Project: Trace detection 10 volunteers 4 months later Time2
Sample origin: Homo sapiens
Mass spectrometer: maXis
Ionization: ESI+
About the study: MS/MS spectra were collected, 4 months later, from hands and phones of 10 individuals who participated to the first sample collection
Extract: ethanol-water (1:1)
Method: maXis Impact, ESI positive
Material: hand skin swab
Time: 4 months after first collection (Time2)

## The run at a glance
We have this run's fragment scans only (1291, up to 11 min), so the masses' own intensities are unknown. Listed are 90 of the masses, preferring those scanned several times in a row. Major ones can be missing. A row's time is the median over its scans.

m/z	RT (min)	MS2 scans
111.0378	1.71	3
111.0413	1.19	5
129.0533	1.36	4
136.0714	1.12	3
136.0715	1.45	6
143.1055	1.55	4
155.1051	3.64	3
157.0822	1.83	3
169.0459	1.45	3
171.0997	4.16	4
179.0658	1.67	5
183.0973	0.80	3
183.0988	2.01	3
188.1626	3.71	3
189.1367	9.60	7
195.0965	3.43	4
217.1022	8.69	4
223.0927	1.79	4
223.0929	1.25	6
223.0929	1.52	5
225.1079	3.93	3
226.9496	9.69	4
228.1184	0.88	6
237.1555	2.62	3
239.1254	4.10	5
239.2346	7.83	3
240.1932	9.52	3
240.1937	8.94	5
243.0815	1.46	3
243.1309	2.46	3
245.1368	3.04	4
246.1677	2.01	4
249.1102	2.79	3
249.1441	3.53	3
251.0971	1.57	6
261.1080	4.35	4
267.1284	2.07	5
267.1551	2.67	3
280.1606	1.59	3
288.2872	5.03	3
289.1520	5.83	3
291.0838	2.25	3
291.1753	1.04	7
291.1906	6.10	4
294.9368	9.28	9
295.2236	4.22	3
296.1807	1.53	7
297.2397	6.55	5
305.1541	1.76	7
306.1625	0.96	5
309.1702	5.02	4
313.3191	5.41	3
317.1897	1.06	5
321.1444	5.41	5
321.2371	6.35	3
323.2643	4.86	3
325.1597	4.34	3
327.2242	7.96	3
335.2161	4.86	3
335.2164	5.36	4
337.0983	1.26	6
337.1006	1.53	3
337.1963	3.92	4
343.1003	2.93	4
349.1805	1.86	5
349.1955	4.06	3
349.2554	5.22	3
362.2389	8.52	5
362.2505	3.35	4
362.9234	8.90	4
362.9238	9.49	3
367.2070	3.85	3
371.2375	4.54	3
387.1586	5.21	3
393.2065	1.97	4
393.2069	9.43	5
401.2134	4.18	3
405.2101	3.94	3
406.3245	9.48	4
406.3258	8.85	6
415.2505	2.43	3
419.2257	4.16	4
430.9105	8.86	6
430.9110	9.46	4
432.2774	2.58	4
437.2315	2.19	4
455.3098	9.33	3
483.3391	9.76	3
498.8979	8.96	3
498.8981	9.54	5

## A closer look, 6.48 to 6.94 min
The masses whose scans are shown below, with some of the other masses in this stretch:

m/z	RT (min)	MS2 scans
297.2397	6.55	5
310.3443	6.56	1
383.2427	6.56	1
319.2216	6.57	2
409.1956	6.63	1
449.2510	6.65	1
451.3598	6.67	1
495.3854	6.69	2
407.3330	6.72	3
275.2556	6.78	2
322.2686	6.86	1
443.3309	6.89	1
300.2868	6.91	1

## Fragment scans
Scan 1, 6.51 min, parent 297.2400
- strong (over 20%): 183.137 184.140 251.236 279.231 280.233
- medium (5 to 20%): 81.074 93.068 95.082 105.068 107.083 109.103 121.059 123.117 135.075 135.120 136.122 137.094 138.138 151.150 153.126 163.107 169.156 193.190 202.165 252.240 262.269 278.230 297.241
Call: Likely formula C18H32O3 ([M+H]+, ion C18H33O3+). Confidence 0.79.
Peak formulas, by exact mass: 297.241 C18H33O3+ precursor | 279.231 C18H31O2+ (loss of H2O) | 251.236 C17H31O+ (loss of CH2O2) | 183.137 C11H19O2+ | 153.126 C10H17O+ | 151.150 C11H19+ | 137.094 C9H13O+ | 123.117 C9H15+ | 109.103 C8H13+ | 105.068 C8H9+ | 93.068 C7H9+

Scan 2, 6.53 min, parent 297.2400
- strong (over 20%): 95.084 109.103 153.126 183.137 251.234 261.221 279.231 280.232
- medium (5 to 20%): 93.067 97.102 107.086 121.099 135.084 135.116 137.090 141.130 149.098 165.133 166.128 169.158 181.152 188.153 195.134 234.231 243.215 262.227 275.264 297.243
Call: Likely formula C18H32O3 ([M+H]+, ion C18H33O3+). Confidence 0.81.
Peak formulas, by exact mass: 297.243 C18H33O3+ precursor | 279.231 C18H31O2+ (loss of H2O) | 261.221 C18H29O+ (loss of 2 H2O) | 251.234 C17H31O+ (loss of CH2O2) | 183.137 C11H19O2+ | 169.158 C11H21O+ | 153.126 C10H17O+ | 149.098 C10H13O+ | 135.116 C10H15+ | 109.103 C8H13+ | 107.086 C8H11+ | 97.102 C7H13+ | 95.084 C7H11+

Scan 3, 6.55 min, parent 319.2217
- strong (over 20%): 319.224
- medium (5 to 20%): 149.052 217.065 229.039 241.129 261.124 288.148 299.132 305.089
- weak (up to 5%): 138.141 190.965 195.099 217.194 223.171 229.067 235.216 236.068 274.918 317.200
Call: Elutes with scan 1, and the two masses fit one molecule, C18H32O3, as [M+H]+ there and [M+Na]+ here. That would make the ion C18H32NaO3+.

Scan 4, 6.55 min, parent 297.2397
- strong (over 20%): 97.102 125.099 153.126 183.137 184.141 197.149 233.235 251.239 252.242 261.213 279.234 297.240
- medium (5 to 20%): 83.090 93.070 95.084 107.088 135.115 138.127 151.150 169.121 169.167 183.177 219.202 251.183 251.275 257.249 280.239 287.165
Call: Best ion formula, uncertain: C18H33O3+.

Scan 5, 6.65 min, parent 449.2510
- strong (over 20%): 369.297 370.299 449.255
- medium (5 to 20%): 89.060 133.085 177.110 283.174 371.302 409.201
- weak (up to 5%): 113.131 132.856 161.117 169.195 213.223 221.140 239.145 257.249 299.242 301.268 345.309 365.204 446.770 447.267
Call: Best ion formula, uncertain: C20H42NaO7S+. Confidence 0.58.
Peak formulas, by exact mass: 449.255 C20H42NaO7S+ precursor | 369.297 C20H42NaO4+ (loss of SO3) | 283.174 C12H27O7+ | 257.249 C16H33O2+ | 177.110 C8H17O4+ | 169.195 C12H25+ | 133.085 C6H13O3+ | 89.060 C4H9O2+
Structure candidates for C20H42O7S [M+Na]+, most likely first: 2-[2-(2-tetradecoxyethoxy)ethoxy]ethyl hydrogen sulfate, CCCCCCCCCCCCCCOCCOCCOCCOS(=O)(=O)O (47%) | none of these (53%)

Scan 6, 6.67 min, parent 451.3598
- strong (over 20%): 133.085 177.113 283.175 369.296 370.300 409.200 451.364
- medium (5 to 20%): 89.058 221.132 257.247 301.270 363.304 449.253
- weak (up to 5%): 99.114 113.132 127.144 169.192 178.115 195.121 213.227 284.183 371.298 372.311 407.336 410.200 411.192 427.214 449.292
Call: Likely formula C24H50O7 ([M+H]+, ion C24H51O7+). A better scan would help confirm this. Confidence 0.74.
Peak formulas, by exact mass: 451.364 C24H51O7+ precursor | 369.296 C22H41O4+ | 301.270 C18H37O3+ | 283.175 C12H27O7+ | 257.247 C16H33O2+ | 113.132 C8H17+
Structure candidates for C24H50O7 [M+H]+, most likely first: Hexaethylene glycol monododecyl ether, CCCCCCCCCCCCOCCOCCOCCOCCOCCOCCO (33%) | none of these (67%)

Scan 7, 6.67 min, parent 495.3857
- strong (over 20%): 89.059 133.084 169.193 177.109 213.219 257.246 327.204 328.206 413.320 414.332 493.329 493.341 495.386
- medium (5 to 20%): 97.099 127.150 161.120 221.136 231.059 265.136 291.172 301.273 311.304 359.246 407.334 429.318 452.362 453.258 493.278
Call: Best ion formula, uncertain: C26H55O8+.

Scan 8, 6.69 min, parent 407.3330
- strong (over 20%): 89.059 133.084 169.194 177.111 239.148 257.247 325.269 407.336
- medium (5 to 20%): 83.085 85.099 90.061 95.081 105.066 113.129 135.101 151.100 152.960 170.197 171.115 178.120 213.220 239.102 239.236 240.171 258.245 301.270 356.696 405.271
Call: Tentatively Laureth-5, CCCCCCCCCCCCOCCOCCOCCOCCOCCO or a related isomer (C22H46O6, [M+H]+). Confidence 0.65. Class: Organooxygen compounds.
Peak formulas, by exact mass: 407.336 C22H47O6+ precursor | 325.269 C20H37O3+ | 301.270 C18H37O3+ | 257.247 C16H33O2+ | 239.148 C10H23O6+ | 213.220 C14H29O+ | 171.115 C13H15+ | 169.194 C12H25+ | 135.101 C6H15O3+ | 83.085 C6H11+
Structure candidates for C22H46O6 [M+H]+, most likely first: Laureth-5, CCCCCCCCCCCCOCCOCCOCCOCCOCCO (37%) | CCCCCCC(C)CCCCOCCOCCOCCOCCOCCO (12%) | CCCCCCCC(C)CCCOCCOCCOCCOCCOCCO (5%) | CCCCCCCCCC(C)COCCOCCOCCOCCOCCO (4%) | none of these (42%)

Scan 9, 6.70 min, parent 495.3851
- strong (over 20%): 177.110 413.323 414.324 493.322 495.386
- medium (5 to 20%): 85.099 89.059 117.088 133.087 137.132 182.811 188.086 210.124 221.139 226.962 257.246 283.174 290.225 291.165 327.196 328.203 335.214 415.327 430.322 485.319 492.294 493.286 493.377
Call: Best ion formula, uncertain: C26H55O8+. A better scan would help confirm this. Confidence 0.76.
Peak formulas, by exact mass: 495.386 C26H55O8+ precursor | 413.323 C24H45O5+ | 283.174 C12H27O7+ | 257.246 C16H33O2+ | 221.139 C10H21O5+ | 177.110 C8H17O4+ | 137.132 C10H17+ | 133.087 C6H13O3+ | 89.059 C4H9O2+
Structure candidates for C26H54O8 [M+H]+, most likely first: Dodecylheptaglycol, CCCCCCCCCCCCOCCOCCOCCOCCOCCOCCOCCO (28%) | CCCCCCCCCCCCC(O)COCCOCCOCCOCCOCCOCCO (4%) | CCCCCCCC(CCCC)OCCOCCOCCOCCOCCOCCOCCO (4%) | none of these (64%)

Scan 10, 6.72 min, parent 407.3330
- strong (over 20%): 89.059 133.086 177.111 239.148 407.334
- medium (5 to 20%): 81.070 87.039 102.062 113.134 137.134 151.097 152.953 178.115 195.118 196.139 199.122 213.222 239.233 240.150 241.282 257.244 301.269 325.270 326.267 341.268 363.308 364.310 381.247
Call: Tentatively Laureth-5, CCCCCCCCCCCCOCCOCCOCCOCCOCCO or a related isomer (C22H46O6, [M+H]+). Confidence 0.58.
Peak formulas, by exact mass: 407.334 C22H47O6+ precursor | 363.308 C20H43O5+ (loss of C2H4O) | 341.268 C20H37O4+ | 325.270 C20H37O3+ | 239.148 C10H23O6+ | 213.222 C14H29O+ | 151.097 C6H15O4+ | 137.134 C10H17+ | 113.134 C8H17+ | 81.070 C6H9+
Structure candidates for C22H46O6 [M+H]+, most likely first: Laureth-5, CCCCCCCCCCCCOCCOCCOCCOCCOCCO (37%) | CCCCCCCCC(C)CCOCCOCCOCCOCCOCCO (3%) | none of these (60%)

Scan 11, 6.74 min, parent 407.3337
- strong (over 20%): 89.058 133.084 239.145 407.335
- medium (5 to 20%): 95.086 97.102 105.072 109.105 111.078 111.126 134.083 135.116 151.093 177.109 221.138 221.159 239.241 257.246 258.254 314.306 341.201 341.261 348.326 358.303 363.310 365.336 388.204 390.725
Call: Best ion formula, uncertain: C22H47O6+.

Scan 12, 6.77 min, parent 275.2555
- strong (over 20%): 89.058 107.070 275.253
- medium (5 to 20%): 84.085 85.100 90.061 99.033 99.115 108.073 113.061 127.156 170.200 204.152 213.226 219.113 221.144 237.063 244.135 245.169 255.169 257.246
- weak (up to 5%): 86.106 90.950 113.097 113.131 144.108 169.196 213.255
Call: Best ion formula, uncertain: C16H35O3+. A better scan would help confirm this. Confidence 0.73.
Peak formulas, by exact mass: 257.246 C16H33O2+ (loss of H2O) | 169.196 C12H25+ | 113.131 C8H17+ | 107.070 C4H11O3+ | 99.115 C7H15+ | 85.100 C6H13+
Structure candidates for C16H34O3 [M+H]+, most likely first: 2-(2-dodecoxyethoxy)ethanol, CCCCCCCCCCCCOCCOCCO (21%) | none of these (79%)

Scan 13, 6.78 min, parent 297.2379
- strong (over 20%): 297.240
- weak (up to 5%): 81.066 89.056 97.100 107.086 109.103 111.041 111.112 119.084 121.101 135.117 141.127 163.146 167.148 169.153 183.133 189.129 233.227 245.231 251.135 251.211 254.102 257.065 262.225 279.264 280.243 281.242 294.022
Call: Best ion formula, uncertain: C18H33O3+. A better scan would help confirm this.

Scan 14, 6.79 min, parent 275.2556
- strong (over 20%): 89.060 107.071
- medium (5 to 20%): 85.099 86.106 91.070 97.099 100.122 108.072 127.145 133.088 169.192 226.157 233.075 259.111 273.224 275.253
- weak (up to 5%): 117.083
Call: Best ion formula, uncertain: C16H35O3+. A better scan would help confirm this.

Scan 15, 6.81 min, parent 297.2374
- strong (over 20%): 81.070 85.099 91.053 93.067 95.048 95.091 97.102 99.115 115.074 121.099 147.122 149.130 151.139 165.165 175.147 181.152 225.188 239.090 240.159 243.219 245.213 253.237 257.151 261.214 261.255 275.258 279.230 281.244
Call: Best ion formula, uncertain: C16H34NaO3+. This ion alone may not settle the call.

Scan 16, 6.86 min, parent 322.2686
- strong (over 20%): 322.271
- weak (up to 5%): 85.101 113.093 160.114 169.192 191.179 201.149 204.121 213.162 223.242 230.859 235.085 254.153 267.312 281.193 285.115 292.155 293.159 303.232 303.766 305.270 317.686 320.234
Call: Best ion formula, uncertain: C18H37NNaO2+. This ion alone may not settle the call.

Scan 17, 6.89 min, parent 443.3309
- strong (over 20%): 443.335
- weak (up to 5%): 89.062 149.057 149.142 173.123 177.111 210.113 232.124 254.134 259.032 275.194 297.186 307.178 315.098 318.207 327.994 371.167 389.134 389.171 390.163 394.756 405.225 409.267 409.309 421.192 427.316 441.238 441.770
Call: Best ion formula, uncertain: C23H48NaO6+. This ion alone may not settle the call.

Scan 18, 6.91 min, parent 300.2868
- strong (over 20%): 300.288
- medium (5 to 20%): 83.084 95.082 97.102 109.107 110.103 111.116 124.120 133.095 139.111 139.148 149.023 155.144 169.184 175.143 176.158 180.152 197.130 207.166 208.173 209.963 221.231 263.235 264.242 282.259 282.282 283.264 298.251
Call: Best ion formula, uncertain: C18H38NO2+.

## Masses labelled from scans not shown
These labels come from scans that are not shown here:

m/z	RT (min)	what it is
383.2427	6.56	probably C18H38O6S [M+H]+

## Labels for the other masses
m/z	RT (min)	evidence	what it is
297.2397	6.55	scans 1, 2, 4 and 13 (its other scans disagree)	probably C18H32O3 [M+H]+
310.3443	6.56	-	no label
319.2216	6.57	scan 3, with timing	probably [M+Na]+ of the molecule that gives 297.2397 (C18H32O3)
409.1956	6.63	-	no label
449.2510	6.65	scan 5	tentatively C20H42NaO7S+
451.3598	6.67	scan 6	probably C24H50O7 [M+H]+
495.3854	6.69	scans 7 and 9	tentatively C26H55O8+
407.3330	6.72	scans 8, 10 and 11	tentatively Laureth-5 or an isomer, C22H46O6 [M+H]+, usually a lab contaminant
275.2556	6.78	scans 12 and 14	tentatively C16H35O3+
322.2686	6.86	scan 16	tentatively C18H37NNaO2+
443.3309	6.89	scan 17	tentatively C23H48NaO6+
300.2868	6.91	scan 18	tentatively C18H38NO2+

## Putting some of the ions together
- At 6.55 min, 2 masses probably come from one molecule, C18H32O3: 297.2397 [M+H]+ and 319.2216 [M+Na]+.